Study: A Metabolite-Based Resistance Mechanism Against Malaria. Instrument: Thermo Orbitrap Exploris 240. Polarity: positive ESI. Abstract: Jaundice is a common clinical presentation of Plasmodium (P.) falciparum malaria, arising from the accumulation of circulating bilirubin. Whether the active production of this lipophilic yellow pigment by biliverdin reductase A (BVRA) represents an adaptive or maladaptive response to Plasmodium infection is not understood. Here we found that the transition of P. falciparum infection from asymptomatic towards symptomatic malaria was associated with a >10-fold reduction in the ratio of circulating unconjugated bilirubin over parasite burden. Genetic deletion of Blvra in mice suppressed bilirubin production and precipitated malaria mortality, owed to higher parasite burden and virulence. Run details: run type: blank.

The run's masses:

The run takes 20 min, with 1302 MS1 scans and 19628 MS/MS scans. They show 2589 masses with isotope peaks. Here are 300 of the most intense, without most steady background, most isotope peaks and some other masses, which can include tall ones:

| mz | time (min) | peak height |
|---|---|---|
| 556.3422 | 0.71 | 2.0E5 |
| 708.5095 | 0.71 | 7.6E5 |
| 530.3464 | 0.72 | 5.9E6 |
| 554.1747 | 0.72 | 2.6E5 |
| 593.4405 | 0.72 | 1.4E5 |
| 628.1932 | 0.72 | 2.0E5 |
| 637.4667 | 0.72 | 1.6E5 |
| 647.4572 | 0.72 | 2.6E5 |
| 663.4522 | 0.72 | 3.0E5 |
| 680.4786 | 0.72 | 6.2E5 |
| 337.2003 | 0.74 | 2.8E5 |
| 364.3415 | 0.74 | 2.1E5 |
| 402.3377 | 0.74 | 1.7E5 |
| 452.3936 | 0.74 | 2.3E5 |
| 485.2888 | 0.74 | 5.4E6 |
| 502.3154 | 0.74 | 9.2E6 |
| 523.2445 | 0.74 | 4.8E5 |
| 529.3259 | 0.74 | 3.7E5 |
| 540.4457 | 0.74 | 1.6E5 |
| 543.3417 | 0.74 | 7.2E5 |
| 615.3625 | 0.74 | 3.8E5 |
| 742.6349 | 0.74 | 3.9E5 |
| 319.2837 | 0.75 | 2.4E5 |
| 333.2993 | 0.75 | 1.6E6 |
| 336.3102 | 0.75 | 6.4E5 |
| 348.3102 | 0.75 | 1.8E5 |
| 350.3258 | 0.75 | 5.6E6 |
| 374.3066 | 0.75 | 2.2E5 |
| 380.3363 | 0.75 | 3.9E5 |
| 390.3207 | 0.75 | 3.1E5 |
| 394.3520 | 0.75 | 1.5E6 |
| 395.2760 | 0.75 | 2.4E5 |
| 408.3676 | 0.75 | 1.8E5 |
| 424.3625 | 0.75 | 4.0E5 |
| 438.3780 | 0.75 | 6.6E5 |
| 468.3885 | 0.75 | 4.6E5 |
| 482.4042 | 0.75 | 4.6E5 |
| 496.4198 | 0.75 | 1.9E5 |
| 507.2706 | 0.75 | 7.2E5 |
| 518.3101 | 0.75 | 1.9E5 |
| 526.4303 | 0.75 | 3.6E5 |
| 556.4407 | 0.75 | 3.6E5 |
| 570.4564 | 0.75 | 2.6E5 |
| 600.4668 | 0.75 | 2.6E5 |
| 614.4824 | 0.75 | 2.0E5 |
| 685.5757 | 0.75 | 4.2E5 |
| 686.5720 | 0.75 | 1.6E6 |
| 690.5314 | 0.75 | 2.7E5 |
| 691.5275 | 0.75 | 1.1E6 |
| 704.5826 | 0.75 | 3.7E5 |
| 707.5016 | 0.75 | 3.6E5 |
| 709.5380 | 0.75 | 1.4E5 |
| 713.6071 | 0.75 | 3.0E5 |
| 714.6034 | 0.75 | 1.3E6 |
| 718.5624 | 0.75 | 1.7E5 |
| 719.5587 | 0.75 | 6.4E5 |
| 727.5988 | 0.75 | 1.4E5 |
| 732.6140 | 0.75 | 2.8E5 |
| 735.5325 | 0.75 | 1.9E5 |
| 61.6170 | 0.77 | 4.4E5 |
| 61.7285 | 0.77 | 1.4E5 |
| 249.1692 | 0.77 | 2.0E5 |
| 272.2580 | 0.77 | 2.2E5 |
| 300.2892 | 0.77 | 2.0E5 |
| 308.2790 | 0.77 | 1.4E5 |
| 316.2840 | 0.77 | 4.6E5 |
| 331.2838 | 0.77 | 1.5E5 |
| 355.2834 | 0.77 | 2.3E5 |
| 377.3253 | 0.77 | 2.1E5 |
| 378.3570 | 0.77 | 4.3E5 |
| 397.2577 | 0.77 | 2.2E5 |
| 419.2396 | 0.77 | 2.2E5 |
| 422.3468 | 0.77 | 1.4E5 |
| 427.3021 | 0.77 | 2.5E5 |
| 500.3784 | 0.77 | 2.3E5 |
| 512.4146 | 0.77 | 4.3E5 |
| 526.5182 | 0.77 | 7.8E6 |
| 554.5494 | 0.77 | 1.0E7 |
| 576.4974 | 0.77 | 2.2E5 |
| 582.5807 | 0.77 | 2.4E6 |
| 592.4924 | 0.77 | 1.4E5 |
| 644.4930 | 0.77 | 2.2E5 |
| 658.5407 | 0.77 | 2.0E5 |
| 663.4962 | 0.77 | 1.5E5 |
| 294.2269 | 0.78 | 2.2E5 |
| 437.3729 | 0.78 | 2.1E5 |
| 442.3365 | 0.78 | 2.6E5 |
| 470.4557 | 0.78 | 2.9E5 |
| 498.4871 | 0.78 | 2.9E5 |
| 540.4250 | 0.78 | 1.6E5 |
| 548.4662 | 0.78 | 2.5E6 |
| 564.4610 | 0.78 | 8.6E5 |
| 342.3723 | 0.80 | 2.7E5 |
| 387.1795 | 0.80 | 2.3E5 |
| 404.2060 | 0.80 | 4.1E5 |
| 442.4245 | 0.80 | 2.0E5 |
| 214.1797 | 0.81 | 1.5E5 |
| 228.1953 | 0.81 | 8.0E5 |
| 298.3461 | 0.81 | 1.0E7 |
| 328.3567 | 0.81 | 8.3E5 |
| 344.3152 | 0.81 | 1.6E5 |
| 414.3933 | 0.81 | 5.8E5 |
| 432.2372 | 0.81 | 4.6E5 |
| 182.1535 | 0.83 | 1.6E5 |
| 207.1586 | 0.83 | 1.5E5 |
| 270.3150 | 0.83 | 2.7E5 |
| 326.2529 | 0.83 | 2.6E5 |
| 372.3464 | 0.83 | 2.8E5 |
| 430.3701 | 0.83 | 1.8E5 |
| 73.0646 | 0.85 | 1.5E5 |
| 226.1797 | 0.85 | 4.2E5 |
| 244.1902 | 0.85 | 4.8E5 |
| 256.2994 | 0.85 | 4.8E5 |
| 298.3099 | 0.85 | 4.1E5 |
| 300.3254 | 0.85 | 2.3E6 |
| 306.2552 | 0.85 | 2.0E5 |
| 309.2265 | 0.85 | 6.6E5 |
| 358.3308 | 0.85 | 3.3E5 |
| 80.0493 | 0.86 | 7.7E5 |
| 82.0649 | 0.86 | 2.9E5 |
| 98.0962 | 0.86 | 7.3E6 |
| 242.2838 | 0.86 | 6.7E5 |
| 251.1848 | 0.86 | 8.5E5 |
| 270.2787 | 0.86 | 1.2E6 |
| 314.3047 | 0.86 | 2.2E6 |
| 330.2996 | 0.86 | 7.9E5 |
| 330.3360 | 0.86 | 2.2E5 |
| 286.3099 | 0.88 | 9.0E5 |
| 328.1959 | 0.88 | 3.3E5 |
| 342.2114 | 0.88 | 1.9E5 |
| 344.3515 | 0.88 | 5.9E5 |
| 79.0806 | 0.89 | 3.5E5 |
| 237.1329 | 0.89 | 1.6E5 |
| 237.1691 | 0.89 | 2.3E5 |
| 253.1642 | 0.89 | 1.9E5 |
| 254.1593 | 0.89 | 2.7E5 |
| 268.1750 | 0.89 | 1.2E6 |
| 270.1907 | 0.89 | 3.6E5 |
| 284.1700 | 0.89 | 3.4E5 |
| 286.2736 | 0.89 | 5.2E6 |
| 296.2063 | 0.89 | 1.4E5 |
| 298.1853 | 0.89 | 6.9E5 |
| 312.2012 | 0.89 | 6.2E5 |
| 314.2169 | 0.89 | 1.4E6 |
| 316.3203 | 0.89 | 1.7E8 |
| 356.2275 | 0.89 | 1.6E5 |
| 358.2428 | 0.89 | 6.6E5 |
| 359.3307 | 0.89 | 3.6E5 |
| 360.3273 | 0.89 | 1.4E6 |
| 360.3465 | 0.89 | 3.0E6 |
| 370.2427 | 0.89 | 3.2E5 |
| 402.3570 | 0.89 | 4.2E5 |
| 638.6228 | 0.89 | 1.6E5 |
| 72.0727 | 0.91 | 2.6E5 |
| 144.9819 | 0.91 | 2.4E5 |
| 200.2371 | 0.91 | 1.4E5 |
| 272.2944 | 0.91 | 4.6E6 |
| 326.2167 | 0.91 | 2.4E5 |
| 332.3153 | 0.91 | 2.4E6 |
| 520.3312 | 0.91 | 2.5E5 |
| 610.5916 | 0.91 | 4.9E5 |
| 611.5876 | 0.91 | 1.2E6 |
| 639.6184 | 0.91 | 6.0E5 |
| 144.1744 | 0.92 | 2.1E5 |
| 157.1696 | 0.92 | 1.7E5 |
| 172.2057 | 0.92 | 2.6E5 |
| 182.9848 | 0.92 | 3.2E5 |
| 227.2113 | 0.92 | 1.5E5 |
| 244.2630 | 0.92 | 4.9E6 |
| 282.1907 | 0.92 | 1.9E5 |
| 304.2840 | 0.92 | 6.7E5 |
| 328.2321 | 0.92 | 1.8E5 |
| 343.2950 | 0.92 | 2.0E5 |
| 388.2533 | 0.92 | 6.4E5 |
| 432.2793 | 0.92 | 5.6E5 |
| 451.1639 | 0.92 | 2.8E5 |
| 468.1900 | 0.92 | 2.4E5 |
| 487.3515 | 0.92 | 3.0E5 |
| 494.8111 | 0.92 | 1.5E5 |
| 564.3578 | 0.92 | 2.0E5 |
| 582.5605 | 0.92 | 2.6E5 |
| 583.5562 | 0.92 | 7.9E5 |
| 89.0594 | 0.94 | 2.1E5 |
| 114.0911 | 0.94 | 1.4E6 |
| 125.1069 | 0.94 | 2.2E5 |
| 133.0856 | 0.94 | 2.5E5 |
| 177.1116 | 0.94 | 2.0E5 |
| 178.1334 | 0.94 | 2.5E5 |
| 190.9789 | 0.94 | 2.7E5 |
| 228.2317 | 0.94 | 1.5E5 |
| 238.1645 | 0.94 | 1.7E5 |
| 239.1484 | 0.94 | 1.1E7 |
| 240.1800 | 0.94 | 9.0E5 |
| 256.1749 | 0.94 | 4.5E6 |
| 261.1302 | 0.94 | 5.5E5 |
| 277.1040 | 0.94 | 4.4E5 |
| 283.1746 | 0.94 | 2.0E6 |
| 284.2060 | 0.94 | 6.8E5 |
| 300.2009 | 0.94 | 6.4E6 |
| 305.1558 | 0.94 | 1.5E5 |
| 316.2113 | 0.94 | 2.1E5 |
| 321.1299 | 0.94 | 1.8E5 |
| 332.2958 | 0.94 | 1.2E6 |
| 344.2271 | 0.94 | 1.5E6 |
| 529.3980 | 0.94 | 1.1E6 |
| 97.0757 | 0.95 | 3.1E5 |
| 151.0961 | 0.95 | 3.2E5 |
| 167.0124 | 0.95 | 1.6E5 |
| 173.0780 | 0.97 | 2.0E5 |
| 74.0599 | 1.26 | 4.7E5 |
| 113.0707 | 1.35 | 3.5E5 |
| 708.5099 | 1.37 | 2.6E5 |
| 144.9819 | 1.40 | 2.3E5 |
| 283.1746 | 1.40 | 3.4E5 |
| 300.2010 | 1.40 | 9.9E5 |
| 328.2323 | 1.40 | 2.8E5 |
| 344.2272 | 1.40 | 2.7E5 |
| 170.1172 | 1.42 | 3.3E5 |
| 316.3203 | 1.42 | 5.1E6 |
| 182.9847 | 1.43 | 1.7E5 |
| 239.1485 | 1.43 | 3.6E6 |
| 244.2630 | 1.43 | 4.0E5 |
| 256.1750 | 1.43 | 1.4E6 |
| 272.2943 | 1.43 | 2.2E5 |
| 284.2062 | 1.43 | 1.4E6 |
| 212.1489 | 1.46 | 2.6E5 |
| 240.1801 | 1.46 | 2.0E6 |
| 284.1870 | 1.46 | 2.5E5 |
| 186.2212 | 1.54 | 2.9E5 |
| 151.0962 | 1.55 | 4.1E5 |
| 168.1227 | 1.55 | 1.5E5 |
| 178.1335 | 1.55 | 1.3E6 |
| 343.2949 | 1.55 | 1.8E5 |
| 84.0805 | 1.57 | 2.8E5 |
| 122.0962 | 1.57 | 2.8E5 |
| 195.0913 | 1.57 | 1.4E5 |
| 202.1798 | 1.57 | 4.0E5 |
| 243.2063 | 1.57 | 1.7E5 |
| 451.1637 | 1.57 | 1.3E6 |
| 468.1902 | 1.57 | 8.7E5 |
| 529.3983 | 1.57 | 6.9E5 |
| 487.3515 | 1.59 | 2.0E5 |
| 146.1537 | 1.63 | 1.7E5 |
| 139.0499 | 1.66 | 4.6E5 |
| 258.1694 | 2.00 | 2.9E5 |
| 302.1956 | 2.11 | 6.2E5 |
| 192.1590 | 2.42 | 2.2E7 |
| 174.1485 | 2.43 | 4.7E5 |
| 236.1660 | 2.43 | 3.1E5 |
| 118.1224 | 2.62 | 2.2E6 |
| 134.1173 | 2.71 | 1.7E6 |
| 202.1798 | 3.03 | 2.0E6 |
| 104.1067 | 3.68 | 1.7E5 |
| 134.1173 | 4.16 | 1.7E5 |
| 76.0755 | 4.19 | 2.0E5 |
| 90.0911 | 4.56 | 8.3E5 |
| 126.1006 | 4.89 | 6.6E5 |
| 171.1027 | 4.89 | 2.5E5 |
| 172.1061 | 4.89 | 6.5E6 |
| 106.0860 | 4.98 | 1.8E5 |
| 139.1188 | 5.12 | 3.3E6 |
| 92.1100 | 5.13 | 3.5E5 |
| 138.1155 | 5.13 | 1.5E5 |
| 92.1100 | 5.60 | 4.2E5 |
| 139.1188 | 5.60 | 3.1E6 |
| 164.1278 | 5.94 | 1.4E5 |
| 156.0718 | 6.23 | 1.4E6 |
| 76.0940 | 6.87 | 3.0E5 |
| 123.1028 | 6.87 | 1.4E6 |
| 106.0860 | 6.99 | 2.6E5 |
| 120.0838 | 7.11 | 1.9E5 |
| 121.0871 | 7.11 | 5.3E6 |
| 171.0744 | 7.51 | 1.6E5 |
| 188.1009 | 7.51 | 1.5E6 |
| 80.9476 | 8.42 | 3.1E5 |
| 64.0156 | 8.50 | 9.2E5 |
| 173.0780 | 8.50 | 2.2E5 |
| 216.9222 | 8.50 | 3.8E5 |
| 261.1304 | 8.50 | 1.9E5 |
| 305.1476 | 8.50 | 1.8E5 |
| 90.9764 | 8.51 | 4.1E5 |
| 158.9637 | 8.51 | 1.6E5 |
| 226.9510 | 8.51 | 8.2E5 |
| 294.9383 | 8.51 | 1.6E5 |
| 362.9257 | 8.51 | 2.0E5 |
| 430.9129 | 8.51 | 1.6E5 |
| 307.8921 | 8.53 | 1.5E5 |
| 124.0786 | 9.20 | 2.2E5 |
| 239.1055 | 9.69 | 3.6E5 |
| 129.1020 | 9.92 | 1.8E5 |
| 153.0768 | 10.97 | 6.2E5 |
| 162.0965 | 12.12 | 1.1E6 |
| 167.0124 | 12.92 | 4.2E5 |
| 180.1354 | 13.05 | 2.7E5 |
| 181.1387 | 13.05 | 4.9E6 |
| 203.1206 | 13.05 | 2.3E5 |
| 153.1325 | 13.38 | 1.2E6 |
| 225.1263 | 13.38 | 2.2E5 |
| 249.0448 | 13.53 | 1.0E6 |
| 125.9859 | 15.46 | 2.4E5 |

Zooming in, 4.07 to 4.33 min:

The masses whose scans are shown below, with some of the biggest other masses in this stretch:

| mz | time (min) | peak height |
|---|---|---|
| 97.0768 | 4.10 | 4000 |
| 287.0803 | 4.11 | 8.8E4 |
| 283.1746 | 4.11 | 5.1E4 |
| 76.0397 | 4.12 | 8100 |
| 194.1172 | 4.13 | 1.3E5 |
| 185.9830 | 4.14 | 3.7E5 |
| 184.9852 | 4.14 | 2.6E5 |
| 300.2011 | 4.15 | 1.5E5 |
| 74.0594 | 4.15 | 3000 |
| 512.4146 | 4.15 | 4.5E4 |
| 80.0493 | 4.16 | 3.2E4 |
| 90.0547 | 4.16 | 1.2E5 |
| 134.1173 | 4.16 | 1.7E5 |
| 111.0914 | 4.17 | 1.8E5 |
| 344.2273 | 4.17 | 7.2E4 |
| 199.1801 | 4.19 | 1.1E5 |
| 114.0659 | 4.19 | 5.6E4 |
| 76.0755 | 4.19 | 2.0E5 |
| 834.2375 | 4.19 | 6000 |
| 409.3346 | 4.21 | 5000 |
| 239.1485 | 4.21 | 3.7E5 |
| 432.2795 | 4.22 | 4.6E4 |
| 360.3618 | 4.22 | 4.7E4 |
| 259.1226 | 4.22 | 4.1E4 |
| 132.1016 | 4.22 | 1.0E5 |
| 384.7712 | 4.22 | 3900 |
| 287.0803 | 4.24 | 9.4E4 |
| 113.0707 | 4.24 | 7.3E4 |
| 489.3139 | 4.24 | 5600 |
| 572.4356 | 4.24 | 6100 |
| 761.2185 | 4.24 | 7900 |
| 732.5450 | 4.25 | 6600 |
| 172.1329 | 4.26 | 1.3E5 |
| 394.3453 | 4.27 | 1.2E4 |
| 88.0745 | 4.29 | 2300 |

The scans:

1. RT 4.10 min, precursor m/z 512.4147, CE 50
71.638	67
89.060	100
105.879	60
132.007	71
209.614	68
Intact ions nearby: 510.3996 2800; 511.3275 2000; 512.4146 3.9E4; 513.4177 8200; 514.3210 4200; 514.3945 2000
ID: Best ion formula, uncertain: C26H58NO8+. This scan alone may not settle the call. Much of the strong signal is not assigned to this ion.

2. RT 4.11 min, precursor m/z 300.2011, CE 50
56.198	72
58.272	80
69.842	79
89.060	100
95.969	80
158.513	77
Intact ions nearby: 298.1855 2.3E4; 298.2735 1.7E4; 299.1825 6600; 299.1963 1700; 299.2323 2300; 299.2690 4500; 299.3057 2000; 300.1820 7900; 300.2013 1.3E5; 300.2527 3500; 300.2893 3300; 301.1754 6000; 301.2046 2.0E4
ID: Best ion formula, uncertain: C12H30NO7+. This scan alone may not settle the call. Much of the strong signal is not assigned to this ion.

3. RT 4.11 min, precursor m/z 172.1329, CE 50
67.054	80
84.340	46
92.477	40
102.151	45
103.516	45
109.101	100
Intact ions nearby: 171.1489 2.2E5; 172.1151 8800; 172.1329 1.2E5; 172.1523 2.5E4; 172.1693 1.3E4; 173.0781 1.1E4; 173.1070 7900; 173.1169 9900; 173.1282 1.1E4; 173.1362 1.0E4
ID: Assigned ions: 109.101 C8H13+, 67.054 C5H7+. Composition C9H18NO2+; not identified further.

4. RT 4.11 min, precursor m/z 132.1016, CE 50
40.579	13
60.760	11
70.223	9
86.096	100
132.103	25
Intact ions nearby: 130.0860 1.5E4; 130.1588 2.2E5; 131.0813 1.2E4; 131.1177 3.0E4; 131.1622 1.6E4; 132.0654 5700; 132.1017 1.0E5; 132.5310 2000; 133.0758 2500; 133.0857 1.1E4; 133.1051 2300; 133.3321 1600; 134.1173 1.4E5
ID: C6H14NO2+; most likely C6H13NO2 as [M+H]+. No structure assigned. Likely class: Carboxylic acids and derivatives. This scan alone may not settle the call.
Structure candidates for C6H13NO2 [M+H]+, most likely first: Leucine, CC(C)CC(N)C(=O)O: 0.27 | Norleucine, CCCCC(N)C(=O)O: 0.03 | none of these: 0.70

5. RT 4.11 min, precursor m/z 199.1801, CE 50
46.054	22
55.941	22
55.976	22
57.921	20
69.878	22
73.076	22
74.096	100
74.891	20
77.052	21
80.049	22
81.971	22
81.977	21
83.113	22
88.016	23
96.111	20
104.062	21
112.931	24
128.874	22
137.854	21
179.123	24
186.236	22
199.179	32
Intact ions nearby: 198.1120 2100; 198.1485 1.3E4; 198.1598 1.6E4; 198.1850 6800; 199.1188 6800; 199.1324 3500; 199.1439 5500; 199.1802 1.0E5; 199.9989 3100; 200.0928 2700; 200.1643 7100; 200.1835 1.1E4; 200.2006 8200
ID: Composition C11H23N2O+; not identified further. This scan alone may not settle the call. Much of the strong signal is not assigned to this ion.

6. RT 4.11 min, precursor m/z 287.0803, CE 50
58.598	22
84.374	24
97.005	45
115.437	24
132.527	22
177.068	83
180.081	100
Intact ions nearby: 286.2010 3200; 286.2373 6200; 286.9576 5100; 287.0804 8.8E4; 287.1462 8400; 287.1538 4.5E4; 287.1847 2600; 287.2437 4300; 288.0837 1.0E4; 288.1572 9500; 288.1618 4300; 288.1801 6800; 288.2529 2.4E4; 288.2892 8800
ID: Best ion formula, uncertain: C9H21O6P2+. This scan alone may not settle the call. Much of the strong signal is not assigned to this ion.

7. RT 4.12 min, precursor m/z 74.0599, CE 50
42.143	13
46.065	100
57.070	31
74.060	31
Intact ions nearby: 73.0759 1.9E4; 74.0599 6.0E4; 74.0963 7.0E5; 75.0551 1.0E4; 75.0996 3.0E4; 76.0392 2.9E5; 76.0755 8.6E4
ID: C3H8NO+; most likely C3H7NO as [M+H]+. No structure assigned. The spectrum may be mixed.
Structure candidates for C3H7NO [M+H]+, most likely first: Dimethylformamide, CN(C)C=O: 0.49 | N-Methylacetamide, CNC(C)=O: 0.11 | none of these: 0.40

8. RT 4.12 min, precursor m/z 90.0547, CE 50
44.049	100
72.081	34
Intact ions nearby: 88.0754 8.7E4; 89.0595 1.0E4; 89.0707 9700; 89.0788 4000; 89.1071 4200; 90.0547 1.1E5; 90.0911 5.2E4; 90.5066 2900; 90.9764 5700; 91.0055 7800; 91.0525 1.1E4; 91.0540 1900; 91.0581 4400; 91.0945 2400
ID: Tentatively Alanine, CC(N)C(=O)O (C3H7NO2, [M+H]+). Likely class: Carboxylic acids and derivatives.
Structure candidates for C3H7NO2 [M+H]+, most likely first: Alanine, CC(N)C(=O)O: 0.51 | Sarcosine, CNCC(=O)O: 0.13 | none of these: 0.36

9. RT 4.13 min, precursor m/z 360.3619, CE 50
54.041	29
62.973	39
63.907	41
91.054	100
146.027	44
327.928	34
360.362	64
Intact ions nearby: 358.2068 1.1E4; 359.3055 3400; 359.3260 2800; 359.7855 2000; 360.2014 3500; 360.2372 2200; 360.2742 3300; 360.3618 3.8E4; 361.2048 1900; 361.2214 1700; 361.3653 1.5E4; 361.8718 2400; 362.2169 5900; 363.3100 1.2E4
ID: Best ion formula, uncertain: C25H46N+. Much of the strong signal is not assigned to this ion.

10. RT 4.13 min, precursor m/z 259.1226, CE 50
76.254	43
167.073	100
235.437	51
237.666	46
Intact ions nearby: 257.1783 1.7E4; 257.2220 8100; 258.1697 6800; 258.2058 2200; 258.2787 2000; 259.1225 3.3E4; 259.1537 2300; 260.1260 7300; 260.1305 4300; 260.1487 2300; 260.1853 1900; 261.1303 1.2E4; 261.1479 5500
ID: Best ion formula, uncertain: C18H15N2+. This scan alone may not settle the call. Much of the strong signal is not assigned to this ion.

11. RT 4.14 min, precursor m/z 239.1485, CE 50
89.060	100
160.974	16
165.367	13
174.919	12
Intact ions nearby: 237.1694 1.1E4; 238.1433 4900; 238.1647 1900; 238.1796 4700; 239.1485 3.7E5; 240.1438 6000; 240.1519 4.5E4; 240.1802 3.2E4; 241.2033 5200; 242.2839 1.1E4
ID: Best ion formula, uncertain: C10H23O6+.
Structure candidates for C10H22O6 [M+H]+, most likely first: pentaethylene glycol, OCCOCCOCCOCCOCCO: 0.37 | none of these: 0.63

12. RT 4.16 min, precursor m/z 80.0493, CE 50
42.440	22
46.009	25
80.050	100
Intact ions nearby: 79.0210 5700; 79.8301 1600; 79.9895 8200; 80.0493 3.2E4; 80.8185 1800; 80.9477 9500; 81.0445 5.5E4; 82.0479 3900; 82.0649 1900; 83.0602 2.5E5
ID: Best ion formula, uncertain: C5H6N+. Possibly formed in the source.

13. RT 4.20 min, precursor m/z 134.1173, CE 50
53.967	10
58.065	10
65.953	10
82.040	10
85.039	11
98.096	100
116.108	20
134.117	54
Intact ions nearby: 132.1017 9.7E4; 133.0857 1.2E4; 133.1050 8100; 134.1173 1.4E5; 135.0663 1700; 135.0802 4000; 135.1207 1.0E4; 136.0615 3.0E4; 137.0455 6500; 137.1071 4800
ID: Peaks explained: 116.108 C6H14NO+, 98.096 C6H12N+, 58.065 C3H8N+. Likely Diisopropanolamine, CC(O)CNCC(C)O (C6H15NO2, [M+H]+).
Structure candidates for C6H15NO2 [M+H]+, most likely first: Diisopropanolamine, CC(O)CNCC(C)O: 0.87 | none of these: 0.13

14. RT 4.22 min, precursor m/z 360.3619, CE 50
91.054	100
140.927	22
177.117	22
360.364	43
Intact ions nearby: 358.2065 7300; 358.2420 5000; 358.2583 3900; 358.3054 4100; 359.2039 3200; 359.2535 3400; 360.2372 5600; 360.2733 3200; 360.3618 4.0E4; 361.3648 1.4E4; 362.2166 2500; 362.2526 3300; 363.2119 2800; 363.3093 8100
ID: Best ion formula, uncertain: C25H46N+.

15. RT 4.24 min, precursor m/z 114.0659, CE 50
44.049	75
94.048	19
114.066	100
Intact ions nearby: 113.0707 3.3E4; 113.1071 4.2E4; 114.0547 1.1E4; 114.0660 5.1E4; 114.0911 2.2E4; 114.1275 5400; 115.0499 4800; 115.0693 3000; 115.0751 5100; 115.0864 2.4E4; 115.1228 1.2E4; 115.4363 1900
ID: C4H8N3O+; most likely C4H7N3O as [M+H]+. No structure assigned. This scan alone may not settle the call.
Structure candidates for C4H7N3O [M+H]+, most likely first: Creatinine, CN1CC(=O)NC1=N: 0.33 | none of these: 0.67

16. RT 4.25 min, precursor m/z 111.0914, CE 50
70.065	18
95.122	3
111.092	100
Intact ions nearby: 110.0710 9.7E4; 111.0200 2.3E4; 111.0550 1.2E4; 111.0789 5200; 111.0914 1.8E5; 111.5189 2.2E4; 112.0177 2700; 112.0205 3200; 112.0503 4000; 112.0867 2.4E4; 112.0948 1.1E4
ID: Composition C6H11N2+; not identified further. This scan alone may not settle the call.

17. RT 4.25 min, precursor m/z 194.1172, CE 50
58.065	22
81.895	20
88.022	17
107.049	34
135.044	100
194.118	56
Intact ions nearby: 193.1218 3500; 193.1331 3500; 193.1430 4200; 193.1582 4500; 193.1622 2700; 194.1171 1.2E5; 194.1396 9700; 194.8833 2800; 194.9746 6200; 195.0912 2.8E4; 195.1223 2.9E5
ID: Mass differences fit C3H9N to 135.044.

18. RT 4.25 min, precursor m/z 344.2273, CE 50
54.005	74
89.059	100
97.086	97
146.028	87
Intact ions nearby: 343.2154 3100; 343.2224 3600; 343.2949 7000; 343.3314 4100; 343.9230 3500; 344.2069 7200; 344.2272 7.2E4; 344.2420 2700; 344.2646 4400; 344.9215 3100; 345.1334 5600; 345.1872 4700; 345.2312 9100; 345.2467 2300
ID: Tentatively heptaethylene glycol, OCCOCCOCCOCCOCCOCCOCCO or a related isomer (C14H30O8, [M+NH4]+).

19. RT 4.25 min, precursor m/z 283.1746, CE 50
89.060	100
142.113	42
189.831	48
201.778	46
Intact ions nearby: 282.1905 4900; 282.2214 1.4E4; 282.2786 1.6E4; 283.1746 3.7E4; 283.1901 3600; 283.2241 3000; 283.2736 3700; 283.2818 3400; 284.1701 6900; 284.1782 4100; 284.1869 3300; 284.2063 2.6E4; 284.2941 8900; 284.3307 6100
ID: Best ion formula, uncertain: C12H27O7+. Much of the strong signal is not assigned to this ion.

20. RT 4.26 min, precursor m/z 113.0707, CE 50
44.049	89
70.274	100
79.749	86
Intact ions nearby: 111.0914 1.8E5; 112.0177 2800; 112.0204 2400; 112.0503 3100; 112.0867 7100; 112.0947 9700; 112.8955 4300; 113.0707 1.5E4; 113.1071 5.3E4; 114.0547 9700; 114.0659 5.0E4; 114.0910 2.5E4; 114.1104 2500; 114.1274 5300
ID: Composition C5H9N2O+; not identified further. This scan alone may not settle the call. The spectrum may be mixed.

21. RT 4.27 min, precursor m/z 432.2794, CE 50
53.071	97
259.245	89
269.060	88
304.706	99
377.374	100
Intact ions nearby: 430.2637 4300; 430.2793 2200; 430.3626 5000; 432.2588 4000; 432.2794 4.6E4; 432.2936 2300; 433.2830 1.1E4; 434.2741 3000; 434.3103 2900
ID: Best ion formula, uncertain: C18H42NO10+. This scan alone may not settle the call. Much of the strong signal is not assigned to this ion.

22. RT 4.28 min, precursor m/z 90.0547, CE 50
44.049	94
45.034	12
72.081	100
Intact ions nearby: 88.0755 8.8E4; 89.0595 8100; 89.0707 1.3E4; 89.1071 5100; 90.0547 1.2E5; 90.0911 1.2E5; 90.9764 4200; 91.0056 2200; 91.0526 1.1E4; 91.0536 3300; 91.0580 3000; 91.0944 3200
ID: Assigned ions: 45.034 C2H5O+, 44.049 C2H6N+. Composition C3H8NO2+; not identified further. The spectrum may be mixed.
Structure candidates for C3H7NO2 [M+H]+, most likely first: beta-Alanine, NCCC(=O)O: 0.26 | none of these: 0.74

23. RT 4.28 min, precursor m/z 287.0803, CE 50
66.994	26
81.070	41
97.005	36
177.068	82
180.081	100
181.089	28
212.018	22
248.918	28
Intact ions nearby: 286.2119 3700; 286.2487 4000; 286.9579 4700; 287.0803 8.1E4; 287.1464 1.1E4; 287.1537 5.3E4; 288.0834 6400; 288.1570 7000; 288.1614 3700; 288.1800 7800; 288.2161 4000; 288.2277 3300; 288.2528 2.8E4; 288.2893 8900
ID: Fragment formulas: 177.068 C7H14O3P+, 97.005 CH6O3P+, 81.070 C6H9+. C9H21O6P2+; most likely C9H20O6P2 as [M+H]+. No structure assigned.
Structure candidates for C9H20O6P2 [M+H]+, most likely first: CCC1(COP(C)(=O)OC)COP(C)(=O)OC1: 0.39 | none of these: 0.61

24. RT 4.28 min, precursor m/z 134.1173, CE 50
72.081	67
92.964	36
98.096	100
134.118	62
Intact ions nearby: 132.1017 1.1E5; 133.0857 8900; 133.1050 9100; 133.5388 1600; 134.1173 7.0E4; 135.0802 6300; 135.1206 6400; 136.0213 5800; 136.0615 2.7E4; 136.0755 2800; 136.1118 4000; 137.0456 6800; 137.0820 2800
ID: Peaks explained: 98.096 C6H12N+, 72.081 C4H10N+. C6H16NO2+; most likely C6H15NO2 as [M+H]+. No structure assigned.
Structure candidates for C6H15NO2 [M+H]+, most likely first: Ethyl diethanolamine, CCN(CCO)CCO: 0.28 | 3-(dimethylamino)butane-1,2-diol, CC(C(O)CO)N(C)C: 0.05 | Diisopropanolamine, CC(O)CNCC(C)O: 0.05 | none of these: 0.62

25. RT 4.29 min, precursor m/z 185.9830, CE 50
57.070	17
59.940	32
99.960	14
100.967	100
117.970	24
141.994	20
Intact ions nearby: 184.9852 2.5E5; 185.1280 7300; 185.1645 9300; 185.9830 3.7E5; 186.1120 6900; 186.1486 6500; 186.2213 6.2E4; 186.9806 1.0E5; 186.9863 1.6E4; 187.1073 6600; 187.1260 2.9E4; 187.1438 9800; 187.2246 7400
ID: Reads as inorganic or metal-containing ion.

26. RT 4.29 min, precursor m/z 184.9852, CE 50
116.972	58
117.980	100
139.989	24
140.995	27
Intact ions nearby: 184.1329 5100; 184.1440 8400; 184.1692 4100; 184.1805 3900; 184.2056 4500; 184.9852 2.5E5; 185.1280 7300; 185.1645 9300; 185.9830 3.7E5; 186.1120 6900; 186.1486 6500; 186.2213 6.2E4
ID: Reads as inorganic or metal-containing ion.

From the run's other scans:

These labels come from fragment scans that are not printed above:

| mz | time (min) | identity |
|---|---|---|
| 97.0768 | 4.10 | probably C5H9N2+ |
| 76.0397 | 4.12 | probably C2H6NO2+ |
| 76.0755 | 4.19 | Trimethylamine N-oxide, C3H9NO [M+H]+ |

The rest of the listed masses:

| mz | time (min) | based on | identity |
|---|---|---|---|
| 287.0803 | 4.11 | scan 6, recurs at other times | tentatively C9H21O6P2+ (the spectrum may be mixed) (perhaps background, or a peak's tail) |
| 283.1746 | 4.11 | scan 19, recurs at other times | tentatively C12H27O7+ (the spectrum may be mixed) (perhaps background, or a peak's tail) |
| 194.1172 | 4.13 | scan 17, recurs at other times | unknown (perhaps background, or a peak's tail) |
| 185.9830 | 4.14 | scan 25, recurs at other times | probably an inorganic or metal-containing ion (perhaps background, or a peak's tail) |
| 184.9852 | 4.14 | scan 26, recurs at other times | probably an inorganic or metal-containing ion (perhaps background, or a peak's tail) |
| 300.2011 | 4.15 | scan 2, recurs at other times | tentatively C12H30NO7+ (the spectrum may be mixed) (perhaps background, or a peak's tail) |
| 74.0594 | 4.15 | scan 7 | probably C3H7NO [M+H]+ (the spectrum may be mixed) |
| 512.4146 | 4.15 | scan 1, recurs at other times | tentatively C26H58NO8+ (the spectrum may be mixed) (perhaps background, or a peak's tail) |
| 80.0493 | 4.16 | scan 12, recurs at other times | tentatively C5H6N+ (perhaps background, or a peak's tail) |
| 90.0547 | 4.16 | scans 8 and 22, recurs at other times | tentatively Alanine, C3H7NO2 [M+H]+ (perhaps background, or a peak's tail) |
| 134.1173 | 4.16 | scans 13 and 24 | likely Diisopropanolamine, C6H15NO2 [M+H]+, usually a lab contaminant |
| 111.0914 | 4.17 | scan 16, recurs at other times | probably C6H11N2+ (perhaps background, or a peak's tail) |
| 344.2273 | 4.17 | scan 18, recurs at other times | tentatively heptaethylene glycol or an isomer, C14H30O8 [M+NH4]+, usually a lab contaminant (perhaps background, or a peak's tail) |
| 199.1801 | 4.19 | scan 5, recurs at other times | probably C11H23N2O+ (the spectrum may be mixed) (perhaps background, or a peak's tail) |
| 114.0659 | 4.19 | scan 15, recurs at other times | probably C4H7N3O [M+H]+ (perhaps background, or a peak's tail) |
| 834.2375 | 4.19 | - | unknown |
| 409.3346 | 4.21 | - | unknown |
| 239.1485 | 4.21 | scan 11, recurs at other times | tentatively C10H23O6+ (perhaps background, or a peak's tail) |
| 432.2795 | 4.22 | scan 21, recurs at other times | tentatively C18H42NO10+ (the spectrum may be mixed) (perhaps background, or a peak's tail) |
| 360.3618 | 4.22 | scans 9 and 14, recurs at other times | tentatively C25H46N+ (the spectrum may be mixed) (perhaps background, or a peak's tail) |
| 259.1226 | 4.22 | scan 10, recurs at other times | tentatively C18H15N2+ (the spectrum may be mixed) (perhaps background, or a peak's tail) |
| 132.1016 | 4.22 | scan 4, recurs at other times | probably C6H13NO2 [M+H]+ (perhaps background, or a peak's tail) |
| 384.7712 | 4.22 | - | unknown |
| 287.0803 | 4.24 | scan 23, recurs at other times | probably C9H20O6P2 [M+H]+ (perhaps background, or a peak's tail) |
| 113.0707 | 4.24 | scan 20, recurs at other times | probably C5H9N2O+ (the spectrum may be mixed) (perhaps background, or a peak's tail) |
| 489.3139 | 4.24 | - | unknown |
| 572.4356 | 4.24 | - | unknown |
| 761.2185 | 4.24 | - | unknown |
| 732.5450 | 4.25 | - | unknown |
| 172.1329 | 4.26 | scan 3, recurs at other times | C9H18NO2+ (perhaps background, or a peak's tail) |
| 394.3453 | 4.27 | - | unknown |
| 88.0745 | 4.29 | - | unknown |